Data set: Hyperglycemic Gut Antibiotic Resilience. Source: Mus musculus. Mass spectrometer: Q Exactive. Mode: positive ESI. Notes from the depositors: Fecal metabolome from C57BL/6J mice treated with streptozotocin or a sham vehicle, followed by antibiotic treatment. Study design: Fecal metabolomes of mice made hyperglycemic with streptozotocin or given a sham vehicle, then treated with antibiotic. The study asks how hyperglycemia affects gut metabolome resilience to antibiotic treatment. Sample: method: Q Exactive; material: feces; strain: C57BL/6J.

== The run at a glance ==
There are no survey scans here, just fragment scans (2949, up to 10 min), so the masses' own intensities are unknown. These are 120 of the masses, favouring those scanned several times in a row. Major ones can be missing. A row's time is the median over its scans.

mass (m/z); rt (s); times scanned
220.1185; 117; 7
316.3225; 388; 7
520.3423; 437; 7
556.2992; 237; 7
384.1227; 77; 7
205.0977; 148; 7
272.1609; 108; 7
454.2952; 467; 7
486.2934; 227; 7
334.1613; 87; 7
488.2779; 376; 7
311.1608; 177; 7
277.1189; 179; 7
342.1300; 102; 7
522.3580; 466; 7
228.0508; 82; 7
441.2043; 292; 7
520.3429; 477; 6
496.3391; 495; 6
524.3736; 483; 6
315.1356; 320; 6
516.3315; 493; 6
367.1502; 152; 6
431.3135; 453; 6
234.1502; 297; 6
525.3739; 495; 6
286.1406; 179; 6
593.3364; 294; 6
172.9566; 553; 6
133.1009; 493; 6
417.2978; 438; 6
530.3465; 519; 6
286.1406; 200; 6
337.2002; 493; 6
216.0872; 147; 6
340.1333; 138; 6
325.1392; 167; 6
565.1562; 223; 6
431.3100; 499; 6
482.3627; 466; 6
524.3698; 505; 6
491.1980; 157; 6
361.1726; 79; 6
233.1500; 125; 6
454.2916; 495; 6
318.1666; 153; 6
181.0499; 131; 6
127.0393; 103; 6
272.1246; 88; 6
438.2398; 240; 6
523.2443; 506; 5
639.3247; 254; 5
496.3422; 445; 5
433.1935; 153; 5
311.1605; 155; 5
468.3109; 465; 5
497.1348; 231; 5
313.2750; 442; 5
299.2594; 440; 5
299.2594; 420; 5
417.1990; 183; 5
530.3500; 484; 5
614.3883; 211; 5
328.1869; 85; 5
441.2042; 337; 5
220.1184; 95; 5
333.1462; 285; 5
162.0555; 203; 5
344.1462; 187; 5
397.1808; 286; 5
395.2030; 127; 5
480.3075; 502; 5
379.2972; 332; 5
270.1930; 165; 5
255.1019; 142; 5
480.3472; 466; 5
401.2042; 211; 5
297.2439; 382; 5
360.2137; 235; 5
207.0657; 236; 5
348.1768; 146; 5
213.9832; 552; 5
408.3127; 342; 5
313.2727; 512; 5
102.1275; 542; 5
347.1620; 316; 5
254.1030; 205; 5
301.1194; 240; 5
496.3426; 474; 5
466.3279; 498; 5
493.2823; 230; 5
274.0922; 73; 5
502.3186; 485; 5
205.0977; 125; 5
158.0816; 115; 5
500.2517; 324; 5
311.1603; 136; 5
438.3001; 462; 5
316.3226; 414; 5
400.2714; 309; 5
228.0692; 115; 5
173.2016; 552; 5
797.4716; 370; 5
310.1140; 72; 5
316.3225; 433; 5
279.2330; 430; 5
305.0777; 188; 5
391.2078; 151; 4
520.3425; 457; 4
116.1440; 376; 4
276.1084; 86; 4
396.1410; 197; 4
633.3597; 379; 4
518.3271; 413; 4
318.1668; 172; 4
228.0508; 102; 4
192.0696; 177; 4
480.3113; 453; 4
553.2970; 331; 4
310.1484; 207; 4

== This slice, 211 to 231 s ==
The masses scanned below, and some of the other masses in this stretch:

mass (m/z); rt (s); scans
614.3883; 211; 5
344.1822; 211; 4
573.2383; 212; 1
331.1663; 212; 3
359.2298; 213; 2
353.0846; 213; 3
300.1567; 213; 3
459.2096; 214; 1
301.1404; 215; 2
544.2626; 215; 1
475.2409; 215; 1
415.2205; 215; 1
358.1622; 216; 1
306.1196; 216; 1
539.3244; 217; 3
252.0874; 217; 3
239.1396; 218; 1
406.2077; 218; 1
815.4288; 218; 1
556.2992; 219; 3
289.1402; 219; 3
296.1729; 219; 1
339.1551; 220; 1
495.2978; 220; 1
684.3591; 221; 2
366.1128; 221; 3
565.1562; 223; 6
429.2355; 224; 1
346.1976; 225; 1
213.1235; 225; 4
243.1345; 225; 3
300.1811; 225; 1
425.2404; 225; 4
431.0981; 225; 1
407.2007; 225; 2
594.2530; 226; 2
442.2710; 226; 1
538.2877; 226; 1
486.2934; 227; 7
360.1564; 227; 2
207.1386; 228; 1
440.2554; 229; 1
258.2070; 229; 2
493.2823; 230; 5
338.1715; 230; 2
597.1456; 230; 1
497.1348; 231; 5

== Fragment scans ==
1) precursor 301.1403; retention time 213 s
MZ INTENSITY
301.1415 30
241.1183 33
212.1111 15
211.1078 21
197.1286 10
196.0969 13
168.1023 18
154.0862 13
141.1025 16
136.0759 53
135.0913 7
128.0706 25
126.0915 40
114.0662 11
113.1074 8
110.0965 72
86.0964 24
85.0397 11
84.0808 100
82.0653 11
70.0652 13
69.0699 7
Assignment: Ion formula C13H21N2O6+; adduct and structure open. This ion alone may not settle the call. Estimated probability 0.90.
Peaks: 301.1415 = C13H21N2O6+ precursor; 241.1183 = C11H17N2O4+ (C2H4O2 lost); 211.1078 = C10H15N2O3+ (C3H6O3 lost); 197.1286 = C10H17N2O2+; 196.0969 = C10H14NO3+; 168.1023 = C9H14NO2+; 154.0862 = C8H12NO2+; 141.1025 = C7H13N2O+; 136.0759 = C8H10NO+; 135.0913 = C8H11N2+; 128.0706 = C6H10NO2+; 126.0915 = C7H12NO+; 113.1074 = C6H13N2+; 110.0965 = C7H12N+; 86.0964 = C5H12N+; 85.0397 = C3H5N2O+; 84.0808 = C5H10N+; 82.0653 = C5H8N+; 70.0652 = C4H8N+; 69.0699 = C5H9+

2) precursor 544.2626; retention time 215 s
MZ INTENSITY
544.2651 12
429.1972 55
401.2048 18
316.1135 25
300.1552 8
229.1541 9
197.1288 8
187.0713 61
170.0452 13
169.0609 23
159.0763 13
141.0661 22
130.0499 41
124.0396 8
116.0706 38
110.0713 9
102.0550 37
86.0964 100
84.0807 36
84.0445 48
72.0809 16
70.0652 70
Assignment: C23H38N5O10+; most likely C23H37N5O10 as [M+H]+. No structure assigned. Estimated probability 0.98. Likely class: Carboxylic acids and derivatives.
Peaks: 544.2651 = C23H38N5O10+ precursor; 429.1972 = C18H29N4O8+; 401.2048 = C17H29N4O7+; 300.1552 = C13H22N3O5+; 197.1288 = C10H17N2O2+; 187.0713 = C7H11N2O4+; 170.0452 = C7H8NO4+; 169.0609 = C7H9N2O3+; 159.0763 = C6H11N2O3+; 141.0661 = C6H9N2O2+; 130.0499 = C5H8NO3+; 124.0396 = C6H6NO2+; 116.0706 = C5H10NO2+; 110.0713 = C5H8N3+; 102.0550 = C4H8NO2+; 86.0964 = C5H12N+; 84.0807 = C5H10N+; 84.0445 = C4H6NO+; 72.0809 = C4H10N+; 70.0652 = C4H8N+

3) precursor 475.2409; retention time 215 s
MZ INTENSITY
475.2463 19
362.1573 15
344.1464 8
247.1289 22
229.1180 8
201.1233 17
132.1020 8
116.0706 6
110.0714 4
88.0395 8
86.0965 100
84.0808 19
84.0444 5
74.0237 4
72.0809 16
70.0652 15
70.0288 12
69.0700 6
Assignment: C20H35N4O9+; most likely C20H34N4O9 as [M+H]+. No structure assigned. Estimated probability 0.99. Likely class: Polypeptides.
Peaks: 475.2463 = C20H35N4O9+ precursor; 362.1573 = C14H24N3O8+; 344.1464 = C14H22N3O7+; 247.1289 = C10H19N2O5+; 229.1180 = C10H17N2O4+; 201.1233 = C9H17N2O3+; 132.1020 = C6H14NO2+; 116.0706 = C5H10NO2+; 110.0714 = C5H8N3+; 88.0395 = C3H6NO2+; 86.0965 = C5H12N+; 84.0808 = C5H10N+; 84.0444 = C4H6NO+; 74.0237 = C2H4NO2+; 72.0809 = C4H10N+; 70.0652 = C4H8N+; 70.0288 = C3H4NO+; 69.0700 = C5H9+

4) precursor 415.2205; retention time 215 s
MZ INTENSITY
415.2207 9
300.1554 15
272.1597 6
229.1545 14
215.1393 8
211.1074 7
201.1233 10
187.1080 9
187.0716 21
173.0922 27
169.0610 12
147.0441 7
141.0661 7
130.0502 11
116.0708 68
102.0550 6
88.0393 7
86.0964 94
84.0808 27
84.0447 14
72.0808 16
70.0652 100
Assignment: C18H31N4O7+; most likely C18H30N4O7 as [M+H]+. No structure assigned. Estimated probability 0.97.
Peaks: 415.2207 = C18H31N4O7+ precursor; 300.1554 = C13H22N3O5+; 272.1597 = C12H22N3O4+; 229.1545 = C11H21N2O3+; 215.1393 = C10H19N2O3+; 211.1074 = C10H15N2O3+; 201.1233 = C9H17N2O3+; 187.1080 = C8H15N2O3+; 187.0716 = C7H11N2O4+; 173.0922 = C7H13N2O3+; 169.0610 = C7H9N2O3+; 147.0441 = C9H7O2+; 141.0661 = C6H9N2O2+; 130.0502 = C5H8NO3+; 116.0708 = C5H10NO2+; 102.0550 = C4H8NO2+; 88.0393 = C3H6NO2+; 86.0964 = C5H12N+; 84.0808 = C5H10N+; 84.0447 = C4H6NO+; 72.0808 = C4H10N+; 70.0652 = C4H8N+

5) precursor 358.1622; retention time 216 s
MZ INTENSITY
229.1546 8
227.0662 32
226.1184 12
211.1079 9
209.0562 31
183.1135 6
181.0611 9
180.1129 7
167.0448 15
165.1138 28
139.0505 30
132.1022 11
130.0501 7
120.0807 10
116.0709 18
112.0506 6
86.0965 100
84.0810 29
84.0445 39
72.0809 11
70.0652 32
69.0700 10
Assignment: Ion formula C15H24N3O7+; adduct and structure open. Estimated probability 0.92.
Peaks: 229.1546 = C11H21N2O3+; 227.0662 = C9H11N2O5+; 226.1184 = C10H16N3O3+; 211.1079 = C10H15N2O3+; 209.0562 = C9H9N2O4+; 183.1135 = C9H15N2O2+; 181.0611 = C8H9N2O3+; 180.1129 = C9H14N3O+; 167.0448 = C7H7N2O3+; 165.1138 = C7H17O4+; 139.0505 = C6H7N2O2+; 132.1022 = C6H14NO2+; 130.0501 = C5H8NO3+; 120.0807 = C8H10N+; 116.0709 = C5H10NO2+; 112.0506 = C4H6N3O+; 86.0965 = C5H12N+; 84.0810 = C5H10N+; 84.0445 = C4H6NO+; 72.0809 = C4H10N+; 70.0652 = C4H8N+; 69.0700 = C5H9+

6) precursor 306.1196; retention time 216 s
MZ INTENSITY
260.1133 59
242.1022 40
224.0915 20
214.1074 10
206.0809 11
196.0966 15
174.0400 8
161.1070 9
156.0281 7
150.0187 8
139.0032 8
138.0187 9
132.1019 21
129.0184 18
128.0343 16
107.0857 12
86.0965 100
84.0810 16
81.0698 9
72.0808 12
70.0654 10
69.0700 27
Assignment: Ion formula C12H20NO8+; adduct and structure open. Estimated probability 1.00. Likely class: Carboxylic acids and derivatives.
Peaks: 260.1133 = C11H18NO6+ (CH2O2 lost); 242.1022 = C11H16NO5+ (CH2O2 + H2O lost); 224.0915 = C11H14NO4+; 214.1074 = C10H16NO4+ (C2H4O4 lost); 206.0809 = C11H12NO3+; 196.0966 = C10H14NO3+; 174.0400 = C6H8NO5+; 150.0187 = C7H4NO3+; 138.0187 = C6H4NO3+; 132.1019 = C6H14NO2+; 129.0184 = C5H5O4+; 128.0343 = C5H6NO3+; 107.0857 = C8H11+; 86.0965 = C5H12N+; 84.0810 = C5H10N+; 81.0698 = C6H9+; 72.0808 = C4H10N+; 70.0654 = C4H8N+; 69.0700 = C5H9+

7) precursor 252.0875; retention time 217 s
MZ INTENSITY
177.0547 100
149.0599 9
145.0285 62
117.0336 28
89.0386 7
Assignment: Ion formula C12H14NO5+; adduct and structure open. Estimated probability 0.99.
Peaks: 177.0547 = C10H9O3+ (C2H5NO2 lost); 149.0599 = C9H9O2+; 145.0285 = C9H5O2+; 117.0336 = C8H5O+; 89.0386 = C7H5+

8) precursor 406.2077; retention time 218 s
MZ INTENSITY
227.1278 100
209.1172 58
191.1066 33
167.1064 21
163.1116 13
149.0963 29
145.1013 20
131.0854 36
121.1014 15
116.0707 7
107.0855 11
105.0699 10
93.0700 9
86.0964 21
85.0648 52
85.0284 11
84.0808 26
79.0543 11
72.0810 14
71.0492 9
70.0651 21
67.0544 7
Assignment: Ion formula C18H32NO9+; adduct and structure open. Estimated probability 1.00. Likely class: Fatty Acyls.
Peaks: 227.1278 = C12H19O4+; 209.1172 = C12H17O3+; 191.1066 = C12H15O2+; 167.1064 = C10H15O2+; 163.1116 = C11H15O+; 149.0963 = C10H13O+; 145.1013 = C11H13+; 131.0854 = C10H11+; 121.1014 = C9H13+; 107.0855 = C8H11+; 105.0699 = C8H9+; 93.0700 = C7H9+; 85.0648 = C5H9O+; 85.0284 = C4H5O2+; 79.0543 = C6H7+; 71.0492 = C4H7O+; 67.0544 = C5H7+

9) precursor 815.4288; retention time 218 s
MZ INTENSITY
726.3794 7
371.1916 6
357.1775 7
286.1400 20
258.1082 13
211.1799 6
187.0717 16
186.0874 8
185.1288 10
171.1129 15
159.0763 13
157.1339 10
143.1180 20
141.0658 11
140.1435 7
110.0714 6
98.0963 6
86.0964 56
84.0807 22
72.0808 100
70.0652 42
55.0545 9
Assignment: Ion formula probably C34H59N10O13+. Estimated probability 0.69.
Peaks: 726.3794 = C31H52N9O11+ (C3H7NO2 lost); 187.0717 = C7H11N2O4+; 186.0874 = C7H12N3O3+; 185.1288 = C9H17N2O2+; 171.1129 = C8H15N2O2+; 159.0763 = C6H11N2O3+; 157.1339 = C8H17N2O+; 143.1180 = C7H15N2O+; 141.0658 = C6H9N2O2+; 140.1435 = C9H18N+; 110.0714 = C5H8N3+; 98.0963 = C6H12N+; 86.0964 = C5H12N+; 84.0807 = C5H10N+; 72.0808 = C4H10N+; 70.0652 = C4H8N+; 55.0545 = C4H7+

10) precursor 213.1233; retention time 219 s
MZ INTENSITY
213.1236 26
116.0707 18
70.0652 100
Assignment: Ion formula C10H17N2O3+; adduct and structure open. Estimated probability 1.00. Likely class: Carboxylic acids and derivatives.
Peaks: 213.1236 = C10H17N2O3+ precursor; 116.0707 = C5H10NO2+ (C5H7NO lost); 70.0652 = C4H8N+

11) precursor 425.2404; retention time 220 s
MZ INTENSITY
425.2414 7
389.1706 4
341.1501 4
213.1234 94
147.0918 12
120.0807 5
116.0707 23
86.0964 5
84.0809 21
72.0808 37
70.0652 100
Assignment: Ion formula C20H33N4O6+; adduct and structure open. Estimated probability 0.98.
Peaks: 425.2414 = C20H33N4O6+ precursor; 213.1234 = C10H17N2O3+; 147.0918 = C9H11N2+; 120.0807 = C8H10N+; 116.0707 = C5H10NO2+; 86.0964 = C5H12N+; 84.0809 = C5H10N+; 72.0808 = C4H10N+; 70.0652 = C4H8N+

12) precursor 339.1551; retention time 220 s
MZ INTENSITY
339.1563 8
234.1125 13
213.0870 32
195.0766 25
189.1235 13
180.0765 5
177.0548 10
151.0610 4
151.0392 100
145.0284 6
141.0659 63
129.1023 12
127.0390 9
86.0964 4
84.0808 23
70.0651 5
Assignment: C16H23N2O6+; most likely C16H22N2O6 as [M+H]+. No structure assigned. Estimated probability 1.00. Likely class: Carboxylic acids and derivatives.
Structure candidates for C16H22N2O6 [M+H]+, most likely first: 6% COc1cccc(C(=O)NCCCCC(NC(C)=O)C(=O)O)c1O (in silico); 5% COc1cc(C(=O)NCCCCC(NC(C)=O)C(=O)O)ccc1O (in silico); 5% COc1ccc(O)c(C(=O)NCCCCC(NC(C)=O)C(=O)O)c1 (in silico); 84% other
Peaks: 339.1563 = C16H23N2O6+ precursor; 234.1125 = C13H16NO3+; 213.0870 = C9H13N2O4+; 195.0766 = C9H11N2O3+; 189.1235 = C8H17N2O3+; 177.0548 = C10H9O3+; 151.0610 = C5H11O5+; 151.0392 = C8H7O3+; 145.0284 = C9H5O2+; 141.0659 = C6H9N2O2+; 129.1023 = C6H13N2O+; 127.0390 = C6H7O3+; 86.0964 = C5H12N+; 84.0808 = C5H10N+; 70.0651 = C4H8N+

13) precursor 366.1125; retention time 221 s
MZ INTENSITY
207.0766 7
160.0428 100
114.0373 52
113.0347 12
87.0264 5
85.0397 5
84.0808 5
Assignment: C16H20N3O5S+; most likely C16H19N3O5S as [M+H]+. No structure assigned. Estimated probability 0.99. Likely class: Peptidomimetics.
Structure candidates for C16H19N3O5S [M+H]+, most likely first: 18% amoxicillin diketopiperazine, CC1(C)SC(C2NC(=O)C(c3ccc(O)cc3)NC2=O)NC1C(=O)O; 82% other
Peaks: 207.0766 = C10H11N2O3+; 160.0428 = C6H10NO2S+; 114.0373 = C5H8NS+; 113.0347 = C4H5N2O2+; 87.0264 = C4H7S+; 85.0397 = C3H5N2O+; 84.0808 = C5H10N+

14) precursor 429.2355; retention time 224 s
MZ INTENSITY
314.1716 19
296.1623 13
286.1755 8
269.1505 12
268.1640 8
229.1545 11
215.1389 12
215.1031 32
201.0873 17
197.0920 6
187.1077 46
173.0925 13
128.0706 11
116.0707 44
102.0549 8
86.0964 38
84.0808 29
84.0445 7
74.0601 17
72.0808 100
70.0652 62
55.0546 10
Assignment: C19H33N4O7+; most likely C19H32N4O7 as [M+H]+. No structure assigned. Estimated probability 0.92.
Peaks: 314.1716 = C14H24N3O5+; 296.1623 = C14H22N3O4+; 286.1755 = C13H24N3O4+; 269.1505 = C13H21N2O4+; 229.1545 = C11H21N2O3+; 215.1389 = C10H19N2O3+; 215.1031 = C9H15N2O4+; 201.0873 = C8H13N2O4+; 197.0920 = C9H13N2O3+; 187.1077 = C8H15N2O3+; 173.0925 = C7H13N2O3+; 128.0706 = C6H10NO2+; 116.0707 = C5H10NO2+; 102.0549 = C4H8NO2+; 86.0964 = C5H12N+; 84.0808 = C5H10N+; 84.0445 = C4H6NO+; 74.0601 = C3H8NO+; 72.0808 = C4H10N+; 70.0652 = C4H8N+; 55.0546 = C4H7+

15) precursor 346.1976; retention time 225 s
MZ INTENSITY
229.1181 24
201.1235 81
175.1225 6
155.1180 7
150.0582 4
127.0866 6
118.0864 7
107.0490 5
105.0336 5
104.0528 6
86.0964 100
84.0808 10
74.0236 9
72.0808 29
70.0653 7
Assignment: C15H28N3O6+; most likely C15H27N3O6 as [M+H]+. No structure assigned. Estimated probability 0.96.
Structure candidates for C15H27N3O6 [M+H]+, most likely first: 14% Leu-Asp-Val, CC(C)CC(N)C(=O)NC(CC(=O)O)C(=O)NC(C(=O)O)C(C)C; 13% Asp-Leu-Val, CC(C)CC(NC(=O)C(N)CC(=O)O)C(=O)NC(C(=O)O)C(C)C; 8% Asp-Ile-Val, CCC(C)C(NC(=O)C(N)CC(=O)O)C(=O)NC(C(=O)O)C(C)C; 5% Ile-Asp-Val, CCC(C)C(N)C(=O)NC(CC(=O)O)C(=O)NC(C(=O)O)C(C)C; 60% other
Peaks: 229.1181 = C10H17N2O4+; 201.1235 = C9H17N2O3+; 175.1225 = C11H15N2+; 155.1180 = C8H15N2O+; 127.0866 = C6H11N2O+; 118.0864 = C5H12NO2+; 107.0490 = C7H7O+; 105.0336 = C7H5O+; 86.0964 = C5H12N+; 84.0808 = C5H10N+; 74.0236 = C2H4NO2+; 72.0808 = C4H10N+; 70.0653 = C4H8N+

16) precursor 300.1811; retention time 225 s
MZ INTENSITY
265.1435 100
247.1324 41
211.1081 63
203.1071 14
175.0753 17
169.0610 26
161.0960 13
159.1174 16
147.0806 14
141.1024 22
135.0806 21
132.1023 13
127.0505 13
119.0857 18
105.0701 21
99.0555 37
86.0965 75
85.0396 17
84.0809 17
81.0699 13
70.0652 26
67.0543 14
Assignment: Ion formula C15H26NO5+; adduct and structure open. Estimated probability 0.95.
Peaks: 265.1435 = C15H21O4+ (H2O + NH3 lost); 247.1324 = C15H19O3+ (2 H2O + NH3 lost); 203.1071 = C13H15O2+; 161.0960 = C11H13O+; 159.1174 = C12H15+; 147.0806 = C10H11O+; 135.0806 = C9H11O+; 119.0857 = C9H11+; 105.0701 = C8H9+; 81.0699 = C6H9+; 67.0543 = C5H7+

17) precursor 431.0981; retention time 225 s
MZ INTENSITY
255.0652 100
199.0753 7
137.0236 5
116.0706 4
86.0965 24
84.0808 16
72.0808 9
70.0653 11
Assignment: Neutral losses: C6H8O6 to 255.0652. Fragments with one fitting formula: 86.0965 C5H12N+, 84.0808 C5H10N+, 72.0808 C4H10N+, 70.0653 C4H8N+. Often a marker: 86.0965 (leucine or isoleucine immonium), 84.0808 (lysine or pipecolate immonium); isomers are possible. Tentative formulas, best first: C15H20N4O9P+, score 0.15.

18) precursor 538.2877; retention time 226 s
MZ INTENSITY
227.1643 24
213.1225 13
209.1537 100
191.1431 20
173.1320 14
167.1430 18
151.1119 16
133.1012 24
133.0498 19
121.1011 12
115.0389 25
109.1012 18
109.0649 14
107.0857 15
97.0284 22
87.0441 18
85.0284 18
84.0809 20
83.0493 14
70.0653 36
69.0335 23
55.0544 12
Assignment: Ion formula C24H44NO12+; adduct and structure open. Estimated probability 0.92.
Peaks: 227.1643 = C13H23O3+; 209.1537 = C13H21O2+; 191.1431 = C13H19O+; 173.1320 = C13H17+; 167.1430 = C11H19O+; 151.1119 = C10H15O+; 133.1012 = C10H13+; 133.0498 = C5H9O4+; 121.1011 = C9H13+; 115.0389 = C5H7O3+; 109.1012 = C8H13+; 109.0649 = C7H9O+; 107.0857 = C8H11+; 97.0284 = C5H5O2+; 87.0441 = C4H7O2+; 85.0284 = C4H5O2+; 83.0493 = C5H7O+; 69.0335 = C4H5O+; 55.0544 = C4H7+

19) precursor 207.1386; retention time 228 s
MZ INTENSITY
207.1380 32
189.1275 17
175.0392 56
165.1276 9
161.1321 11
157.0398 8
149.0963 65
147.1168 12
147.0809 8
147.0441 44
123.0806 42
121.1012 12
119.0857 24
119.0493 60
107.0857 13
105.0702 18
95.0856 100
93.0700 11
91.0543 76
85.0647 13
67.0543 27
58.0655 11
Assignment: Ion formula C13H19O2+; adduct and structure open. Estimated probability 0.92.
Peaks: 207.1380 = C13H19O2+ precursor; 189.1275 = C13H17O+ (H2O lost); 165.1276 = C11H17O+ (C2H2O lost); 161.1321 = C12H17+ (CH2O2 lost); 149.0963 = C10H13O+ (C3H6O lost); 147.1168 = C11H15+ (C2H4O2 lost); 147.0809 = C10H11O+ (C3H8O lost); 123.0806 = C8H11O+ (C5H8O lost); 121.1012 = C9H13+ (C4H6O2 lost); 119.0857 = C9H11+ (C4H8O2 lost); 119.0493 = C8H7O+ (C5H12O lost); 107.0857 = C8H11+; 105.0702 = C8H9+; 95.0856 = C7H11+; 93.0700 = C7H9+; 91.0543 = C7H7+; 85.0647 = C5H9O+; 67.0543 = C5H7+

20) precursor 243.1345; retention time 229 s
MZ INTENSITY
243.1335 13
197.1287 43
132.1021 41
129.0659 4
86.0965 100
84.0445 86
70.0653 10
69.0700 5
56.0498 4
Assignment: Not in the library, but it fragments like Pyroglutamylvaline (CC(C)C(NC(=O)C1CCC(=O)N1)C(=O)O) offset by +14.0157 = +CH2. Likely C11H18N2O4, observed as [M+H]+. Most simply one more CH2 (methylated form or homolog), position undetermined. The scaffold is a hypothesis.
Peaks: 243.1335 = C11H19N2O4+ precursor; 197.1287 = C10H17N2O2+ (CH2O2 lost); 132.1021 = C6H14NO2+; 129.0659 = C5H9N2O2+; 86.0965 = C5H12N+; 84.0445 = C4H6NO+; 70.0653 = C4H8N+; 69.0700 = C5H9+; 56.0498 = C3H6N+

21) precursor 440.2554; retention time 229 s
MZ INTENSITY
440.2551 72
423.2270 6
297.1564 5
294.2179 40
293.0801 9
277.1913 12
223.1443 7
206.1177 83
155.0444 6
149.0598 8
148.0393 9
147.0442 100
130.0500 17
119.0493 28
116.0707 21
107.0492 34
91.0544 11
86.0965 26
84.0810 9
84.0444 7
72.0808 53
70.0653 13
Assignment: C25H34N3O4+; most likely C25H33N3O4 as [M+H]+. No structure assigned. Estimated probability 0.93.
Structure candidates for C25H33N3O4 [M+H]+, most likely first: 6% O=C(C=Cc1ccc(O)cc1)NCCCCNCCCNC(=O)CCc1ccc(O)cc1 (in silico); 4% NCCCCN(CCCNC(=O)CCc1ccc(O)cc1)C(=O)C=Cc1ccc(O)cc1 (in silico); 90% other
Peaks: 440.2551 = C25H34N3O4+ precursor; 423.2270 = C25H31N2O4+ (NH3 lost); 294.2179 = C16H28N3O2+; 277.1913 = C16H25N2O2+; 223.1443 = C12H19N2O2+; 206.1177 = C12H16NO2+; 149.0598 = C9H9O2+; 148.0393 = C8H6NO2+; 147.0442 = C9H7O2+; 130.0500 = C5H8NO3+; 119.0493 = C8H7O+; 116.0707 = C5H10NO2+; 107.0492 = C7H7O+; 91.0544 = C7H7+; 86.0965 = C5H12N+; 84.0810 = C5H10N+; 84.0444 = C4H6NO+; 72.0808 = C4H10N+; 70.0653 = C4H8N+

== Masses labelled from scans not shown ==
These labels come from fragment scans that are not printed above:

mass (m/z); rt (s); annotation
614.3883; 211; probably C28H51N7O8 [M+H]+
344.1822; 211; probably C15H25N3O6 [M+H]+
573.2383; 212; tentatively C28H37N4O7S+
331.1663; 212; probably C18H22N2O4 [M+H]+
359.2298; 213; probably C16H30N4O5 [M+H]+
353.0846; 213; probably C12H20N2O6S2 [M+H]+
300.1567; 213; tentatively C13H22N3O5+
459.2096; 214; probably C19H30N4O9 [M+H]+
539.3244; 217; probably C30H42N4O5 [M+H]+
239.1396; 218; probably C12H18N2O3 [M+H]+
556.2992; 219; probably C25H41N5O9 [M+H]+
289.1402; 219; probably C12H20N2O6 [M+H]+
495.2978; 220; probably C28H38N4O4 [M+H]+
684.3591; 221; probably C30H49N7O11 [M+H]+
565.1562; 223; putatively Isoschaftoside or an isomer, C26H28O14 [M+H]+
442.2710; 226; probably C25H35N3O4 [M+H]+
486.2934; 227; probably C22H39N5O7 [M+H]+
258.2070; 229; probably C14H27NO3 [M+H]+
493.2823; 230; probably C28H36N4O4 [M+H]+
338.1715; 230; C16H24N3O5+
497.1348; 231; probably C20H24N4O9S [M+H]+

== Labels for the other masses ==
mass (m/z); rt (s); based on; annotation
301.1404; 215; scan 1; probably C13H21N2O6+
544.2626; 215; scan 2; probably C23H37N5O10 [M+H]+
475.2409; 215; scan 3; probably C20H34N4O9 [M+H]+
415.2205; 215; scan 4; probably C18H30N4O7 [M+H]+
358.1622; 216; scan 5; C15H24N3O7+
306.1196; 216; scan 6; C12H20NO8+
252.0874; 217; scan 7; C12H14NO5+
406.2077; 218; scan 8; C18H32NO9+
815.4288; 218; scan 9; tentatively C34H59N10O13+
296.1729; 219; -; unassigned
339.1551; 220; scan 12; probably C16H22N2O6 [M+H]+
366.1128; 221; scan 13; probably C16H19N3O5S [M+H]+
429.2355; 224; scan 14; probably C19H32N4O7 [M+H]+
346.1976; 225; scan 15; probably C15H27N3O6 [M+H]+
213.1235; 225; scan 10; C10H17N2O3+
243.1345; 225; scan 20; probably C11H18N2O4 [M+H]+
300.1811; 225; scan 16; C15H26NO5+
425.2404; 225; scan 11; C20H33N4O6+
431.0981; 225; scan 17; unassigned
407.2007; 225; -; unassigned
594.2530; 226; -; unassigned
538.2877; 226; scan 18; C24H44NO12+
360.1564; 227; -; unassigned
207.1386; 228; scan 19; C13H19O2+
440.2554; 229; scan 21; probably C25H33N3O4 [M+H]+
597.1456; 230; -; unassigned